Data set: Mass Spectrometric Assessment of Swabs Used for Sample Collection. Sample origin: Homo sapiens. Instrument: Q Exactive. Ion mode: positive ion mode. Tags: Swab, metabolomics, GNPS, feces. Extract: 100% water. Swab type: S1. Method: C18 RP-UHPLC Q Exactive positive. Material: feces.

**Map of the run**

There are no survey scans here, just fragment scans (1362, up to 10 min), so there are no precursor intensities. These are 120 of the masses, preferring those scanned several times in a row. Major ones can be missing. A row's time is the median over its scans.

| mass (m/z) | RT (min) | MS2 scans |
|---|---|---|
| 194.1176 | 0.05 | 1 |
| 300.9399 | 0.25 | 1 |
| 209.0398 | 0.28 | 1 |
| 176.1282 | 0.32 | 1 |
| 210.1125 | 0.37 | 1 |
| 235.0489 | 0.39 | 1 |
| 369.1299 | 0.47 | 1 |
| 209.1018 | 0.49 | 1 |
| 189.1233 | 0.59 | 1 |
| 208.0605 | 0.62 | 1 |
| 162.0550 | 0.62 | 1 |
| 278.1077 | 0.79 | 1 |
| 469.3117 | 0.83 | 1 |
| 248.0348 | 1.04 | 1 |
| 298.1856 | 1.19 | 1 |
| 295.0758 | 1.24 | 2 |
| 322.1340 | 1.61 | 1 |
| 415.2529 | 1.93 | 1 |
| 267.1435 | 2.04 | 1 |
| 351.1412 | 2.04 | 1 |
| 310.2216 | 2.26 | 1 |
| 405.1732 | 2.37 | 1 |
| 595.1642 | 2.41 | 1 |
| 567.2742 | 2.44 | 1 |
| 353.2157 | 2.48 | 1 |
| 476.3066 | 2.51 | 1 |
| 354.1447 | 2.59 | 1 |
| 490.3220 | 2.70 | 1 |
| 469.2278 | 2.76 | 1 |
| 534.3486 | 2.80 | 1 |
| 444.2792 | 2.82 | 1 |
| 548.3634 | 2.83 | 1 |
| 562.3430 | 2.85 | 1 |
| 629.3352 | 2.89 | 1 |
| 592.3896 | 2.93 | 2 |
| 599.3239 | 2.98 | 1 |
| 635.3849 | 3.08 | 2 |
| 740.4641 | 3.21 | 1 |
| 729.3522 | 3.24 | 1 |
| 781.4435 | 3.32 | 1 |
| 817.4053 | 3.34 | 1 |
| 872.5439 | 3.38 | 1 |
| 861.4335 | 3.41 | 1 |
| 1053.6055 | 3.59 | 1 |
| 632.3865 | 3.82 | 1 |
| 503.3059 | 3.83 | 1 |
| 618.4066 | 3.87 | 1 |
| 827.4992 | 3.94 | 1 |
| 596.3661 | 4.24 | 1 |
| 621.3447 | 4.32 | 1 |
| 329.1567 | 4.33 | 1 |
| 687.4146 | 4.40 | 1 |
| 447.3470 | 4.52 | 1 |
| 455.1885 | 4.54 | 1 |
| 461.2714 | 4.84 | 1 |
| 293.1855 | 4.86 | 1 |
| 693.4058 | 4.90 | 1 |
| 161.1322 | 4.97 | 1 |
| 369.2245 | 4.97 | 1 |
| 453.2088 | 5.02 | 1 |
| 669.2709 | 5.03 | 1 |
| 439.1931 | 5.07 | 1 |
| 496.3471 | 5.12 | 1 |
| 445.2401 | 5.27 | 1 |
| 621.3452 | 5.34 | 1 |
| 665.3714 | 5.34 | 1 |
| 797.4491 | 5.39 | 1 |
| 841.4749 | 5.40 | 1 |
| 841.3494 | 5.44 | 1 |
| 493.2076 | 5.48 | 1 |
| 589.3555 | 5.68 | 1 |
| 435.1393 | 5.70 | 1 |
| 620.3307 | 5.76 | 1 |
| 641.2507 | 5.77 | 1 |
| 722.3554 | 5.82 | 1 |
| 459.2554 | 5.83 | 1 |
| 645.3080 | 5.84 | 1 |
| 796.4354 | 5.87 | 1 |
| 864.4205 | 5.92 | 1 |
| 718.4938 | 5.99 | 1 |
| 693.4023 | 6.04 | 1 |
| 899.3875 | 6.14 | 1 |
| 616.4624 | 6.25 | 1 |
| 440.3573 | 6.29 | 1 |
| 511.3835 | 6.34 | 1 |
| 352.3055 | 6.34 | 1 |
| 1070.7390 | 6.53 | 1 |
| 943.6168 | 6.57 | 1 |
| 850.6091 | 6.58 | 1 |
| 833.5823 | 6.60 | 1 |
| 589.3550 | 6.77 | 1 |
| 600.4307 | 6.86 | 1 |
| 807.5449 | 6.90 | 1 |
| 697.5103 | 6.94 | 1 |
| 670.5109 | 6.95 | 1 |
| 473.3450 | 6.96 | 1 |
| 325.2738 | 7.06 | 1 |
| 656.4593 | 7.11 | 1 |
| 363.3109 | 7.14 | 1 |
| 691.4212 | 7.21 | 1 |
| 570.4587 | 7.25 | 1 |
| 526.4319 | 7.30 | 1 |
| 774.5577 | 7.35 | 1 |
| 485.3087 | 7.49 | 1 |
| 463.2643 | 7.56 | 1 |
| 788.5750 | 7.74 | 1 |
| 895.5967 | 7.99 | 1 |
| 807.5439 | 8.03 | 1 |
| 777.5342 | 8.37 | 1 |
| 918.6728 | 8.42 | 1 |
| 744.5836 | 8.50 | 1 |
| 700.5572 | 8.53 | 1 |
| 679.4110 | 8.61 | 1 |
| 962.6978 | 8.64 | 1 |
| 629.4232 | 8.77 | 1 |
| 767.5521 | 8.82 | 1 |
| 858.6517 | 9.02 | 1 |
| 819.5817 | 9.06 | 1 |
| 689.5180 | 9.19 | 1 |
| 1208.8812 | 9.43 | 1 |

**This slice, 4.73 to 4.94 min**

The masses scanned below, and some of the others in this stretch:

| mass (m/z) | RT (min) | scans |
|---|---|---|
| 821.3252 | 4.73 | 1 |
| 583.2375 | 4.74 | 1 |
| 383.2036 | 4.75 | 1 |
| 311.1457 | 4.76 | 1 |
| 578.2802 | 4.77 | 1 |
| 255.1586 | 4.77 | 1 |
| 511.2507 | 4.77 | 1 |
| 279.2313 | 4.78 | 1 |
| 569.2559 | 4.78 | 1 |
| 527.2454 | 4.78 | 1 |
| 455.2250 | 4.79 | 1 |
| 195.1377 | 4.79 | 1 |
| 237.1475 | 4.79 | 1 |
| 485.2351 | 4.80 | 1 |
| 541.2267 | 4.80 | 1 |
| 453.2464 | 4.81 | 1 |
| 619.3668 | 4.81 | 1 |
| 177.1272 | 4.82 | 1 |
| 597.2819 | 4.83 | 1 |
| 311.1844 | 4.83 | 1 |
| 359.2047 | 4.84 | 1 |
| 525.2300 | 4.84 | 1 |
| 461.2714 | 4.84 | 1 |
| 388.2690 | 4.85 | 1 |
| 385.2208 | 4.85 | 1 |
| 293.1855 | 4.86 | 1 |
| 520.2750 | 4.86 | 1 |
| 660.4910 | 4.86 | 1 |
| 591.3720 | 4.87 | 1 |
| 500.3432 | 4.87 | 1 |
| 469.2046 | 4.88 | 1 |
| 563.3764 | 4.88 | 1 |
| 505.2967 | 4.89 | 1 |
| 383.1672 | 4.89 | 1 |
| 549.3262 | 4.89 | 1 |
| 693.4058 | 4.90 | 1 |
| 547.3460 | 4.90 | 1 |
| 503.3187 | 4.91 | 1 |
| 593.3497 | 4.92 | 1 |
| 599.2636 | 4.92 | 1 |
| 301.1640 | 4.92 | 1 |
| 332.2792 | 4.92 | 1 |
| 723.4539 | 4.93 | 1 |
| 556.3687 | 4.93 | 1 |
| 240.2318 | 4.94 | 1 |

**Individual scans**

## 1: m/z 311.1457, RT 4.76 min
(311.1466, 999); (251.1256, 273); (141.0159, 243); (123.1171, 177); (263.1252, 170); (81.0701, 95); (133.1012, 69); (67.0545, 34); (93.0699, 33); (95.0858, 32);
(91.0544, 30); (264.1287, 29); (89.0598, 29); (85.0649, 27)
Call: Ion formula probably C14H24NaO6+.
Peak assignments: 67.0545 C5H7+; 81.0701 C6H9+; 85.0649 C5H9O+; 89.0598 C4H9O2+; 91.0544 C7H7+; 93.0699 C7H9+; 95.0858 C7H11+; 123.1171 C9H15+; 141.0159 C4H6NaO4+; 251.1256 C12H20NaO4+; 263.1252 C13H20NaO4+; 311.1466 C14H24NaO6+ precursor

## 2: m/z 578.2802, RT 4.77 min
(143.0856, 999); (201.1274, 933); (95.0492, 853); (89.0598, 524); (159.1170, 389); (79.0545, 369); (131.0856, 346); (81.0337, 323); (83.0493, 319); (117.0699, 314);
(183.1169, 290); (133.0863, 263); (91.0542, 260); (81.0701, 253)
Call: C26H44NO13+; most likely C26H40O13 as [M+NH4]+. No structure assigned.
Peak assignments: 79.0545 C6H7+; 81.0337 C5H5O+; 81.0701 C6H9+; 83.0493 C5H7O+; 89.0598 C4H9O2+; 91.0542 C7H7+; 95.0492 C6H7O+; 117.0699 C9H9+; 131.0856 C10H11+; 143.0856 C11H11+; 159.1170 C12H15+; 183.1169 C14H15+; 201.1274 C14H17O+

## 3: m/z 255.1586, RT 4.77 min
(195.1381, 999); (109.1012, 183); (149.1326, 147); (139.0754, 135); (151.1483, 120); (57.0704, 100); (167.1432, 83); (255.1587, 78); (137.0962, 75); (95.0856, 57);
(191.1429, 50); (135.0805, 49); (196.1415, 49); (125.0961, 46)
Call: Ion formula C14H23O4+; adduct and structure open.
Peak assignments: 57.0704 C4H9+; 95.0856 C7H11+; 109.1012 C8H13+; 125.0961 C8H13O+; 135.0805 C9H11O+; 137.0962 C9H13O+; 139.0754 C8H11O2+; 149.1326 C11H17+; 151.1483 C11H19+; 167.1432 C11H19O+; 191.1429 C13H19O+; 195.1381 C12H19O2+; 255.1587 C14H23O4+ precursor

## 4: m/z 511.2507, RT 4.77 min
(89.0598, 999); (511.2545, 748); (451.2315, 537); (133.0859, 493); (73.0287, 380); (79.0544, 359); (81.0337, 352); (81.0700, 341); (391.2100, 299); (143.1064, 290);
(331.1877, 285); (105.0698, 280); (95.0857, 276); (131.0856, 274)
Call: C24H40NaO10+; most likely C24H40O10 as [M+Na]+. No structure assigned. A better scan would help confirm this.
Peak assignments: 73.0287 C3H5O2+; 79.0544 C6H7+; 81.0337 C5H5O+; 81.0700 C6H9+; 89.0598 C4H9O2+; 95.0857 C7H11+; 105.0698 C8H9+; 131.0856 C10H11+; 143.1064 C8H15O2+; 331.1877 C18H28NaO4+; 391.2100 C20H32NaO6+; 451.2315 C22H36NaO8+; 511.2545 C24H40NaO10+ precursor

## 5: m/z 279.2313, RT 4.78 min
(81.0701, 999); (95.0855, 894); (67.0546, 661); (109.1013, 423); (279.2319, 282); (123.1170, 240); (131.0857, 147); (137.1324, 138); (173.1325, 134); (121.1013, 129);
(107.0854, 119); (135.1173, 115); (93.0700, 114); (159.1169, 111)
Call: Ion formula C18H31O2+; adduct and structure open. Class: Fatty Acyls.
Peak assignments: 67.0546 C5H7+; 81.0701 C6H9+; 93.0700 C7H9+; 95.0855 C7H11+; 107.0854 C8H11+; 109.1013 C8H13+; 121.1013 C9H13+; 123.1170 C9H15+; 131.0857 C10H11+; 135.1173 C10H15+; 137.1324 C10H17+; 279.2319 C18H31O2+ precursor

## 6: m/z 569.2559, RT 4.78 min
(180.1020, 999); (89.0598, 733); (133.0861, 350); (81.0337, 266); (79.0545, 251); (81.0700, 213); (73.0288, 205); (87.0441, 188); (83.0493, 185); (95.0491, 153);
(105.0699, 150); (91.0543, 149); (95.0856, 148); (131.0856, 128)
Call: Ion formula probably C26H42NaO12+. A better scan would help confirm this.
Peak assignments: 73.0288 C3H5O2+; 79.0545 C6H7+; 81.0337 C5H5O+; 81.0700 C6H9+; 83.0493 C5H7O+; 87.0441 C4H7O2+; 89.0598 C4H9O2+; 91.0543 C7H7+; 95.0491 C6H7O+; 95.0856 C7H11+; 105.0699 C8H9+; 131.0856 C10H11+

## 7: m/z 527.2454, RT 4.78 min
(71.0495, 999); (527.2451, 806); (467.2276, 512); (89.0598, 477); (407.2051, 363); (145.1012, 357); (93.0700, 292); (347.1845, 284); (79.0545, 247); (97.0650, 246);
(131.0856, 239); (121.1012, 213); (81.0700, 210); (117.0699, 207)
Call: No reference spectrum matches. Candidate ion formulas, none certain: C24H40NaO11+ 0.35. By mass alone: 145.1012 C11H13+, 131.0856 C10H11+, 121.1012 C9H13+, 117.0699 C9H9+, 97.0650 C6H9O+, 93.0700 C7H9+, 89.0598 C4H9O2+, 81.0700 C6H9+, 79.0545 C6H7+, 71.0495 C4H7O+. Often a marker: 89.0598 (polyethylene glycol unit); isomers are possible.

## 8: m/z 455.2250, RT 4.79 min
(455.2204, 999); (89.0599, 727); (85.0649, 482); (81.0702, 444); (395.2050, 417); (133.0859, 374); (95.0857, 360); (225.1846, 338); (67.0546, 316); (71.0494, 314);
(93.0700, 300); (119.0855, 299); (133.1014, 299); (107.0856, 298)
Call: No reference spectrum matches. Candidate ion formulas, none certain: C21H36NaO9+ 0.29. Neutral losses: C2H4O2 to 395.2050. By mass alone: 119.0855 C9H11+, 107.0856 C8H11+, 95.0857 C7H11+, 93.0700 C7H9+, 89.0599 C4H9O2+, 85.0649 C5H9O+, 81.0702 C6H9+, 71.0494 C4H7O+, 67.0546 C5H7+. Often a marker: 89.0599 (polyethylene glycol unit); isomers are possible.

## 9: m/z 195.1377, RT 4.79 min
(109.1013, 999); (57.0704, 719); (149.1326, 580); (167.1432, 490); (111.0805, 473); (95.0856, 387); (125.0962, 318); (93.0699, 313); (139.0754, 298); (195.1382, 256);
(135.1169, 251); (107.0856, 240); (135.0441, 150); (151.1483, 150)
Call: Ion formula C12H19O2+; adduct and structure open.
Peak assignments: 57.0704 C4H9+; 93.0699 C7H9+; 95.0856 C7H11+; 107.0856 C8H11+; 109.1013 C8H13+; 111.0805 C7H11O+; 125.0962 C8H13O+; 135.1169 C10H15+; 139.0754 C8H11O2+; 149.1326 C11H17+; 151.1483 C11H19+; 167.1432 C11H19O+; 195.1382 C12H19O2+ precursor

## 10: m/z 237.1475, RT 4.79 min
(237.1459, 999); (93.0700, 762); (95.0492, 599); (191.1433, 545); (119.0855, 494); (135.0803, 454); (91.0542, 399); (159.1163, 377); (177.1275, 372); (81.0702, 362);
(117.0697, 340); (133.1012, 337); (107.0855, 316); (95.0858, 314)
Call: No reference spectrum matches. Candidate ion formulas, none certain: C14H21O3+ 0.89. Assuming C14H21O3+: assigned ions: 191.1433 C13H19O+, 177.1275 C12H17O+, 159.1163 C12H15+, 135.0803 C9H11O+, 119.0855 C9H11+, 117.0697 C9H9+, 107.0855 C8H11+, 95.0858 C7H11+, 95.0492 C6H7O+, 93.0700 C7H9+, 91.0542 C7H7+, 81.0702 C6H9+. Neutral losses: CH2O2 to 191.1433, C2H4O2 to 177.1275.

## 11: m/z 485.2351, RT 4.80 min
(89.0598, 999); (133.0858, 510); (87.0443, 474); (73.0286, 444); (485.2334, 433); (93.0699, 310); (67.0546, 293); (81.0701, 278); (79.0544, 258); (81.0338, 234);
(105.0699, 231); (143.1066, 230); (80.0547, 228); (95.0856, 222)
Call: Ion formula probably C22H38NaO10+. Another ion of the same compound would help confirm this.
Peak assignments: 67.0546 C5H7+; 73.0286 C3H5O2+; 79.0544 C6H7+; 81.0338 C5H5O+; 81.0701 C6H9+; 87.0443 C4H7O2+; 89.0598 C4H9O2+; 93.0699 C7H9+; 95.0856 C7H11+; 105.0699 C8H9+; 143.1066 C8H15O2+; 485.2334 C22H38NaO10+ precursor

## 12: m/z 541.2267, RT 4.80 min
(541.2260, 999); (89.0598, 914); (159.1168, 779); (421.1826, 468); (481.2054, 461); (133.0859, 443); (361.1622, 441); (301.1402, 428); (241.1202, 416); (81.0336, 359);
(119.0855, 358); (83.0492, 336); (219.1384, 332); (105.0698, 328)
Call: Ion formula probably C24H38NaO12+.
Peak assignments: 81.0336 C5H5O+; 83.0492 C5H7O+; 89.0598 C4H9O2+; 105.0698 C8H9+; 119.0855 C9H11+; 159.1168 C12H15+; 219.1384 C14H19O2+; 241.1202 C14H18NaO2+; 301.1402 C16H22NaO4+; 361.1622 C18H26NaO6+; 421.1826 C20H30NaO8+; 481.2054 C22H34NaO10+; 541.2260 C24H38NaO12+ precursor

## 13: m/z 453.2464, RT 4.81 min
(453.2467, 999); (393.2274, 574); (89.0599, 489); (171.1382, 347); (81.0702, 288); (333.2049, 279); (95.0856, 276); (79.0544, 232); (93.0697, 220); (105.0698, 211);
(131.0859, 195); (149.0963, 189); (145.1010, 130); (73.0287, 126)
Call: Appears at about the same time as scan 4, and the two masses fit one molecule, C24H40O10, as [M+Na]+ there and [M+H-2H2O]+ here. From this scan alone: C22H38NaO8+; most likely C22H38O8 as [M+Na]+. No structure assigned.
Peak assignments: 73.0287 C3H5O2+; 79.0544 C6H7+; 81.0702 C6H9+; 89.0599 C4H9O2+; 93.0697 C7H9+; 95.0856 C7H11+; 105.0698 C8H9+; 131.0859 C10H11+; 145.1010 C11H13+; 149.0963 C10H13O+; 171.1382 C10H19O2+; 393.2274 C22H33O6+; 453.2467 C22H38NaO8+ precursor

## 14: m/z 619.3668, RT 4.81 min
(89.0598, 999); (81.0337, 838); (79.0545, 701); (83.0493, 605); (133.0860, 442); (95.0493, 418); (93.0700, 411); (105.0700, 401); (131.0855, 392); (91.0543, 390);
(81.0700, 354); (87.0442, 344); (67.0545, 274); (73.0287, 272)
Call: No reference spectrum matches. Candidate ion formulas, none certain: C31H55O12+ 0.27. By mass alone: 131.0855 C10H11+, 105.0700 C8H9+, 95.0493 C6H7O+, 93.0700 C7H9+, 91.0543 C7H7+, 89.0598 C4H9O2+, 87.0442 C4H7O2+, 83.0493 C5H7O+, 81.0700 C6H9+, 81.0337 C5H5O+, 79.0545 C6H7+, 73.0287 C3H5O2+, 67.0545 C5H7+. Often a marker: 91.0543 (benzyl or tropylium), 89.0598 (polyethylene glycol unit); isomers are possible.

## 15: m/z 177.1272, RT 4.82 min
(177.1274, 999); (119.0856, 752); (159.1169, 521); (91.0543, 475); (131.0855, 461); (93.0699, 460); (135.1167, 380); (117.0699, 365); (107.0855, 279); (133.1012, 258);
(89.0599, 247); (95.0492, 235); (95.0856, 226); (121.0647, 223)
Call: Ion formula C12H17O+; adduct and structure open.
Peak assignments: 91.0543 C7H7+; 93.0699 C7H9+; 95.0492 C6H7O+; 95.0856 C7H11+; 107.0855 C8H11+; 117.0699 C9H9+; 119.0856 C9H11+; 121.0647 C8H9O+; 131.0855 C10H11+; 135.1167 C10H15+; 159.1169 C12H15+; 177.1274 C12H17O+ precursor

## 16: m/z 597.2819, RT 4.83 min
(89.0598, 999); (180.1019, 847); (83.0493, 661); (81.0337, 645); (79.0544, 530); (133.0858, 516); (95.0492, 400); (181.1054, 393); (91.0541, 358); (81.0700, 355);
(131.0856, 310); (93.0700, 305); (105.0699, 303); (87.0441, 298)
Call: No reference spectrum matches. No confident formula. By mass alone: 131.0856 C10H11+, 105.0699 C8H9+, 95.0492 C6H7O+, 93.0700 C7H9+, 91.0541 C7H7+, 89.0598 C4H9O2+, 87.0441 C4H7O2+, 83.0493 C5H7O+, 81.0700 C6H9+, 81.0337 C5H5O+, 79.0544 C6H7+. Often a marker: 91.0541 (benzyl or tropylium), 89.0598 (polyethylene glycol unit); isomers are possible.

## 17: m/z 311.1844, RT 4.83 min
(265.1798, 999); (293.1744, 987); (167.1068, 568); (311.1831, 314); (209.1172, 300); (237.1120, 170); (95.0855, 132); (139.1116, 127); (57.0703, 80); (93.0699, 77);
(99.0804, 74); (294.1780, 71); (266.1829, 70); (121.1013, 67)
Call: Ion formula probably C17H27O5+. A better scan would help confirm this.
Peak assignments: 57.0703 C4H9+; 93.0699 C7H9+; 95.0855 C7H11+; 99.0804 C6H11O+; 121.1013 C9H13+; 139.1116 C9H15O+; 167.1068 C10H15O2+; 209.1172 C12H17O3+; 237.1120 C13H17O4+; 265.1798 C16H25O3+; 293.1744 C17H25O4+; 311.1831 C17H27O5+ precursor

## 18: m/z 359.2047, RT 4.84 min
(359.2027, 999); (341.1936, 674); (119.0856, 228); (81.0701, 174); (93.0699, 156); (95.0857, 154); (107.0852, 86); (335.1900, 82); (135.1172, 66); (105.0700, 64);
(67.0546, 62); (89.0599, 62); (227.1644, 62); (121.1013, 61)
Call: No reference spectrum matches. Candidate ion formulas, none certain: C16H32NaO7+ 0.53. If right, neutral C16H32O7, [M+Na]+. Assuming C16H32NaO7+: peaks explained: 341.1936 C16H30NaO6+, 227.1644 C13H23O3+, 135.1172 C10H15+, 121.1013 C9H13+, 119.0856 C9H11+, 107.0852 C8H11+, 105.0700 C8H9+, 95.0857 C7H11+, 93.0699 C7H9+, 89.0599 C4H9O2+, 81.0701 C6H9+, 67.0546 C5H7+. Neutral losses: H2O to 341.1936.

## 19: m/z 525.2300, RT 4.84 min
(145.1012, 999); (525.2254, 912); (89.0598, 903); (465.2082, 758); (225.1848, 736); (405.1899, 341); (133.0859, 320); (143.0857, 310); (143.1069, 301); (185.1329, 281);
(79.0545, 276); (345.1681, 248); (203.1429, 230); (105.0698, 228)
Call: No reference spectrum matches. Candidate ion formulas, none certain: C24H38NaO11+ 0.39. Neutral losses: C2H4O2 to 465.2082, C6H12O6 to 345.1681. By mass alone: 145.1012 C11H13+, 143.1069 C8H15O2+, 143.0857 C11H11+, 105.0698 C8H9+, 89.0598 C4H9O2+, 79.0545 C6H7+. Often a marker: 89.0598 (polyethylene glycol unit); isomers are possible.

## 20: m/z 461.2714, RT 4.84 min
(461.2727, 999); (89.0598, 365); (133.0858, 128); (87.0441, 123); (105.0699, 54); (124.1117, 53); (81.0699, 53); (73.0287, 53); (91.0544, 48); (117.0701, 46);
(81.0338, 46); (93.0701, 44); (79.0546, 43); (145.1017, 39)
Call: C21H42NaO9+; most likely C21H42O9 as [M+Na]+. No structure assigned. Another ion of the same compound would help confirm this.
Peak assignments: 73.0287 C3H5O2+; 79.0546 C6H7+; 81.0338 C5H5O+; 81.0699 C6H9+; 87.0441 C4H7O2+; 89.0598 C4H9O2+; 91.0544 C7H7+; 93.0701 C7H9+; 105.0699 C8H9+; 117.0701 C9H9+; 145.1017 C11H13+; 461.2727 C21H42NaO9+ precursor

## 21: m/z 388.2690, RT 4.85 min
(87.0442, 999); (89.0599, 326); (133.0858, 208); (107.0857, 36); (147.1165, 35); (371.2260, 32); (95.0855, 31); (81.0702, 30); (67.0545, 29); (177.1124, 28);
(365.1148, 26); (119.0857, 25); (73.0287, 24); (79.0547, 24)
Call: Ion formula C20H38NO6+; adduct and structure open.
Peak assignments: 87.0442 C4H7O2+; 89.0599 C4H9O2+

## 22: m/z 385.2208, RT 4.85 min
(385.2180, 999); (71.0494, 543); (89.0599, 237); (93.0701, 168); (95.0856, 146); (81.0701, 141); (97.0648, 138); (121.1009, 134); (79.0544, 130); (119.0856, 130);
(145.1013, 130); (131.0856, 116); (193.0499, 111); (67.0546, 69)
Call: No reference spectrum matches. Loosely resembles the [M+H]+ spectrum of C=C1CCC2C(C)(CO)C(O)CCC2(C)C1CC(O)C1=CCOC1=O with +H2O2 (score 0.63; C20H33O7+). Candidate ion formulas, none certain: C20H33O7+ 0.89. Assuming C20H33O7+: fragment formulas: 193.0499 C10H9O4+, 145.1013 C11H13+, 131.0856 C10H11+, 121.1009 C9H13+, 119.0856 C9H11+, 97.0648 C6H9O+, 95.0856 C7H11+, 93.0701 C7H9+, 89.0599 C4H9O2+, 81.0701 C6H9+, 79.0544 C6H7+, 71.0494 C4H7O+, 67.0546 C5H7+.

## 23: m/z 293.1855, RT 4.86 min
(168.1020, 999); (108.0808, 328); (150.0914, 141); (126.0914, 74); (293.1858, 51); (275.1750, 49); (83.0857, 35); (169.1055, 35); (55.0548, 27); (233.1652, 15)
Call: Ion formula C16H25N2O3+; adduct and structure open.
Peak assignments: 108.0808 C7H10N+; 126.0914 C7H12NO+; 150.0914 C9H12NO+; 168.1020 C9H14NO2+; 275.1750 C16H23N2O2+; 293.1858 C16H25N2O3+ precursor

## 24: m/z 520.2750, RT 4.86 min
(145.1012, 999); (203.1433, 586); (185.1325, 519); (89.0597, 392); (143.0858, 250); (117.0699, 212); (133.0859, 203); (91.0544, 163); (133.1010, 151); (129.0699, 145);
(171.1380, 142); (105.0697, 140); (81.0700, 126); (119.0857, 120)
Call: C24H42NO11+; most likely C24H38O11 as [M+NH4]+. No structure assigned.
Peak assignments: 81.0700 C6H9+; 89.0597 C4H9O2+; 91.0544 C7H7+; 105.0697 C8H9+; 117.0699 C9H9+; 119.0857 C9H11+; 129.0699 C10H9+; 143.0858 C11H11+; 145.1012 C11H13+; 171.1380 C10H19O2+; 185.1325 C14H17+; 203.1433 C14H19O+

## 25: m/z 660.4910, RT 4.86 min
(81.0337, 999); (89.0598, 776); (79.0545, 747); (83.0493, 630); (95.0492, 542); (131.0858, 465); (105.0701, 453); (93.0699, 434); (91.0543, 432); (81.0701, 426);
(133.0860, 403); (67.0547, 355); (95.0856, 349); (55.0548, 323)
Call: Ion formula probably C32H70NO12+. The call may need more than this one scan.
Peak assignments: 55.0548 C4H7+; 67.0547 C5H7+; 79.0545 C6H7+; 81.0337 C5H5O+; 81.0701 C6H9+; 83.0493 C5H7O+; 89.0598 C4H9O2+; 91.0543 C7H7+; 93.0699 C7H9+; 95.0492 C6H7O+; 95.0856 C7H11+; 105.0701 C8H9+; 131.0858 C10H11+

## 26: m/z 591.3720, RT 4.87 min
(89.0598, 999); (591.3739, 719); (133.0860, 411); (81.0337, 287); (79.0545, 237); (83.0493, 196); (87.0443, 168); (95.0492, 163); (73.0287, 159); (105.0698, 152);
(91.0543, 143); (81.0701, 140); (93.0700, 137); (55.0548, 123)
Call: C28H56NaO11+; most likely C28H56O11 as [M+Na]+. No structure assigned. Another ion of the same compound would help confirm this.
Peak assignments: 55.0548 C4H7+; 73.0287 C3H5O2+; 79.0545 C6H7+; 81.0337 C5H5O+; 81.0701 C6H9+; 83.0493 C5H7O+; 87.0443 C4H7O2+; 89.0598 C4H9O2+; 91.0543 C7H7+; 93.0700 C7H9+; 95.0492 C6H7O+; 105.0698 C8H9+; 591.3739 C28H56NaO11+ precursor

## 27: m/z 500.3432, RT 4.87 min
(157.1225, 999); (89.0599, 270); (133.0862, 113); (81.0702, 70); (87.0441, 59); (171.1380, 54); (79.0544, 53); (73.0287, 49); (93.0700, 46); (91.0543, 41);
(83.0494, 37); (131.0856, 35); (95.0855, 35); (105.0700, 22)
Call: C23H50NO10+; most likely C23H46O10 as [M+NH4]+. No structure assigned.
Structure candidates for C23H46O10 [M+NH4]+, most likely first: 0.43 CCCCCCC(=O)OCCOCCOCCOCCOCCOCCOCCOCCO; 0.57 other
Peak assignments: 73.0287 C3H5O2+; 79.0544 C6H7+; 81.0702 C6H9+; 87.0441 C4H7O2+; 89.0599 C4H9O2+; 91.0543 C7H7+; 93.0700 C7H9+; 157.1225 C9H17O2+; 171.1380 C10H19O2+

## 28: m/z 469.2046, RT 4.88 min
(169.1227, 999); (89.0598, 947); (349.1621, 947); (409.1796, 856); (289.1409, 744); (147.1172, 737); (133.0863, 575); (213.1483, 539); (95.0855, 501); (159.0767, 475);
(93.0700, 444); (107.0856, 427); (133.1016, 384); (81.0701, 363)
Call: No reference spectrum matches. No confident formula. Neutral losses: C6H12O6 to 289.1409. By mass alone: 169.1227 C10H17O2+, 159.0767 C6H11N2O3+, 147.1172 C11H15+, 107.0856 C8H11+, 95.0855 C7H11+, 93.0700 C7H9+, 89.0598 C4H9O2+, 81.0701 C6H9+. Often a marker: 89.0598 (polyethylene glycol unit); isomers are possible.

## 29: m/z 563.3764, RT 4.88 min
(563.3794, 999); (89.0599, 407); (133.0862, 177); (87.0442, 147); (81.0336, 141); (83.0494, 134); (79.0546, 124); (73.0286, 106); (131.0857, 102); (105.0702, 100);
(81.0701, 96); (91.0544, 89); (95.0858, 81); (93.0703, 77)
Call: [M+Na]+ of C27H56O10, probably PPG (9), CC(O)COC(C)COC(C)COC(C)COC(C)COC(C)COC(C)COC(C)COC(C)CO. Class: Organooxygen compounds. Another ion of the same compound would help confirm this.
Peak assignments: 73.0286 C3H5O2+; 79.0546 C6H7+; 81.0336 C5H5O+; 81.0701 C6H9+; 83.0494 C5H7O+; 87.0442 C4H7O2+; 89.0599 C4H9O2+; 91.0544 C7H7+; 93.0703 C7H9+; 95.0858 C7H11+; 105.0702 C8H9+; 131.0857 C10H11+; 563.3794 C27H56NaO10+ precursor

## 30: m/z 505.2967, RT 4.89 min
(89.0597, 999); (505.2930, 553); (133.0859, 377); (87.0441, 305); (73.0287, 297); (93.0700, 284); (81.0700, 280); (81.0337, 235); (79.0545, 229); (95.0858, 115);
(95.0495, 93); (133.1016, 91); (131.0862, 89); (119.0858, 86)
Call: Comes out with scan 27, and the two masses fit one molecule, C23H46O10, as [M+NH4]+ there and [M+Na]+ here. Going by this scan only: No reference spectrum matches. No confident formula. By mass alone: 131.0862 C10H11+, 119.0858 C9H11+, 95.0858 C7H11+, 95.0495 C6H7O+, 93.0700 C7H9+, 89.0597 C4H9O2+, 87.0441 C4H7O2+, 81.0700 C6H9+, 81.0337 C5H5O+, 79.0545 C6H7+, 73.0287 C3H5O2+. Often a marker: 89.0597 (polyethylene glycol unit); isomers are possible.

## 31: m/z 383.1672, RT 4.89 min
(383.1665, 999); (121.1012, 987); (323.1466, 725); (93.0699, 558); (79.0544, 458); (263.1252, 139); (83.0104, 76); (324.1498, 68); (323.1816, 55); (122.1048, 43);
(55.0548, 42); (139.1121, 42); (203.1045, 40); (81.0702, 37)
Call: C17H28NaO8+; most likely C17H28O8 as [M+Na]+. No structure assigned.
Structure candidates for C17H28O8 [M+Na]+, most likely first: 0.06 4,6,8-triacetyloxynonan-2-yl acetate, CC(=O)OC(C)CC(CC(CC(C)OC(C)=O)OC(C)=O)OC(C)=O; 0.04 [(2R,3R,4R,5S)-3,4,5-triacetyloxynonan-2-yl] acetate, CCCCC(OC(C)=O)C(OC(C)=O)C(OC(C)=O)C(C)OC(C)=O; 0.90 other
Peak assignments: 55.0548 C4H7+; 79.0544 C6H7+; 83.0104 C2H4NaO2+; 93.0699 C7H9+; 121.1012 C9H13+; 139.1121 C9H15O+; 203.1045 C11H16NaO2+; 263.1252 C13H20NaO4+; 323.1466 C15H24NaO6+; 383.1665 C17H28NaO8+ precursor

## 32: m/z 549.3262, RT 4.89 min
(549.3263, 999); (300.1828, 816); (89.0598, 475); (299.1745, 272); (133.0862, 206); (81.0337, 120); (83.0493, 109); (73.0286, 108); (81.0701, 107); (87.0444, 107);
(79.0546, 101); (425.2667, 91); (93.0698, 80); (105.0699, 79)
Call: C25H50NaO11+; most likely C25H50O11 as [M+Na]+. No structure assigned. Another ion of the same compound would help confirm this.
Peak assignments: 73.0286 C3H5O2+; 79.0546 C6H7+; 81.0337 C5H5O+; 81.0701 C6H9+; 83.0493 C5H7O+; 87.0444 C4H7O2+; 89.0598 C4H9O2+; 93.0698 C7H9+; 105.0699 C8H9+; 549.3263 C25H50NaO11+ precursor

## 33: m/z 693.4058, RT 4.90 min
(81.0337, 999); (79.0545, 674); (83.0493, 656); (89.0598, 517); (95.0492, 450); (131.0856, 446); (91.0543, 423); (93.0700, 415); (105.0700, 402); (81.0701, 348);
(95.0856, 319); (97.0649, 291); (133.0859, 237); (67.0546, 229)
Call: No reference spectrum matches. Candidate ion formulas, none certain: C34H61O14+ 0.60. If right, neutral C34H60O14, [M+H]+. Assuming C34H61O14+: peaks explained: 131.0856 C10H11+, 105.0700 C8H9+, 97.0649 C6H9O+, 95.0856 C7H11+, 95.0492 C6H7O+, 93.0700 C7H9+, 91.0543 C7H7+, 89.0598 C4H9O2+, 83.0493 C5H7O+, 81.0701 C6H9+, 81.0337 C5H5O+, 79.0545 C6H7+, 67.0546 C5H7+.

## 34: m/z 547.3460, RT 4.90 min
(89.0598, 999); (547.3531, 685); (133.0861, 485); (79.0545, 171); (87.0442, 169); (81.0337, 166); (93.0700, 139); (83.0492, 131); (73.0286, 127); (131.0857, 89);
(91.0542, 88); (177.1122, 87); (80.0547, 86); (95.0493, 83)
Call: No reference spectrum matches. Candidate ion formulas, none certain: C28H51O10+ 0.46. By mass alone: 131.0857 C10H11+, 95.0493 C6H7O+, 93.0700 C7H9+, 91.0542 C7H7+, 89.0598 C4H9O2+, 87.0442 C4H7O2+, 83.0492 C5H7O+, 81.0337 C5H5O+, 79.0545 C6H7+, 73.0286 C3H5O2+. Often a marker: 89.0598 (polyethylene glycol unit); isomers are possible.

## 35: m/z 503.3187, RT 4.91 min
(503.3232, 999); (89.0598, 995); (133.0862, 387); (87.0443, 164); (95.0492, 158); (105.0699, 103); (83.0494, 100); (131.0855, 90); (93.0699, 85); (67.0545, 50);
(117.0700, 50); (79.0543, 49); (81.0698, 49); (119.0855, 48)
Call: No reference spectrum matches. No confident formula. By mass alone: 131.0855 C10H11+, 117.0700 C9H9+, 105.0699 C8H9+, 95.0492 C6H7O+, 93.0699 C7H9+, 89.0598 C4H9O2+, 87.0443 C4H7O2+, 83.0494 C5H7O+, 67.0545 C5H7+. Often a marker: 89.0598 (polyethylene glycol unit); isomers are possible.

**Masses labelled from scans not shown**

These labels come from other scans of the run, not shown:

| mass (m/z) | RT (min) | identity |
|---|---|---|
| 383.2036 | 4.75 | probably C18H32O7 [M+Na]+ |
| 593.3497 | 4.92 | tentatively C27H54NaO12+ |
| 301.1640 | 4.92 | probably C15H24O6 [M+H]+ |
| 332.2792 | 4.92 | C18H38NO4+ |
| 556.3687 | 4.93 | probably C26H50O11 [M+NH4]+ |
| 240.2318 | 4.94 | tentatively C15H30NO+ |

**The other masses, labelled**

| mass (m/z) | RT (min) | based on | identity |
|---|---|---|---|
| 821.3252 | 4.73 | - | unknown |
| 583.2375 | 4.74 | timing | probably [M+Na]+ of the molecule that gives 578.2802 (C26H40O13) |
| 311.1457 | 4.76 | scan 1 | tentatively C14H24NaO6+ |
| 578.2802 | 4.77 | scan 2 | probably C26H40O13 [M+NH4]+ |
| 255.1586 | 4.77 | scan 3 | C14H23O4+ |
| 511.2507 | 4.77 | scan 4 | probably C24H40O10 [M+Na]+ |
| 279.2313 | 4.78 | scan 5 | C18H31O2+ |
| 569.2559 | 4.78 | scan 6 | tentatively C26H42NaO12+ |
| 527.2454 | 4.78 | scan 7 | unknown |
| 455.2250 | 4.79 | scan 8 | unknown |
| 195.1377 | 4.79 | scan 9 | C12H19O2+ |
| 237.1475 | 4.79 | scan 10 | unknown |
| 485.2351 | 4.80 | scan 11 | tentatively C22H38NaO10+ |
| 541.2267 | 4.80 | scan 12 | tentatively C24H38NaO12+ |
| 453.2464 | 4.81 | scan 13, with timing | probably C22H38O8 [M+Na]+, though it may just be [M+H-2H2O]+ of the molecule that gives 511.2507 (C24H40O10) |
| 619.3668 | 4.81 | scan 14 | unknown |
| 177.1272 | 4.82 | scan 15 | C12H17O+ |
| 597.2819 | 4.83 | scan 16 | unknown |
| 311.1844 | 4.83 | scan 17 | tentatively C17H27O5+ |
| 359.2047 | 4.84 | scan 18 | unknown |
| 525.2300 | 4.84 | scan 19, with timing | probably [M+Na]+ of the molecule that gives 520.2750 (C24H38O11) |
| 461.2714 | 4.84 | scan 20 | probably C21H42O9 [M+Na]+ |
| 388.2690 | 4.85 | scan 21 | C20H38NO6+ |
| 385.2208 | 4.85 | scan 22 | unknown |
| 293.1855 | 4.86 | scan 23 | C16H25N2O3+ |
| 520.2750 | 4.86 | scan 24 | probably C24H38O11 [M+NH4]+ |
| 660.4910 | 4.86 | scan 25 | tentatively C32H70NO12+ |
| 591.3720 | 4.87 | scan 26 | probably C28H56O11 [M+Na]+ |
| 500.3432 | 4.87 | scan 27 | probably C23H46O10 [M+NH4]+ |
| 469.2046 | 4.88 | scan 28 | unknown |
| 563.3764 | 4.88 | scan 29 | likely PPG (9), C27H56O10 [M+Na]+, usually a lab contaminant |
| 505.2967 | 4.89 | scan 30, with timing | probably [M+Na]+ of the molecule that gives 500.3432 (C23H46O10) |
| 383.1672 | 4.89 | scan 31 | probably C17H28O8 [M+Na]+ |
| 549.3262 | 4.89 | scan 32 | probably C25H50O11 [M+Na]+ |
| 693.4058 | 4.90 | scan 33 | unknown |
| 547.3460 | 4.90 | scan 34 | unknown |
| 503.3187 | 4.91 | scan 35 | unknown |
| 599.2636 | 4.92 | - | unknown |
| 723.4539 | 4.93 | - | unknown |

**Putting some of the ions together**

- At 4.77 min, 2 masses probably come from one molecule, C26H40O13: 578.2802 [M+NH4]+ and 583.2375 [M+Na]+.
- At 4.86 min, 2 masses probably come from one molecule, C24H38O11: 520.2750 [M+NH4]+ and 525.2300 [M+Na]+.
- At 4.87 min, 2 masses probably come from one molecule, C23H46O10: 500.3432 [M+NH4]+ and 505.2967 [M+Na]+.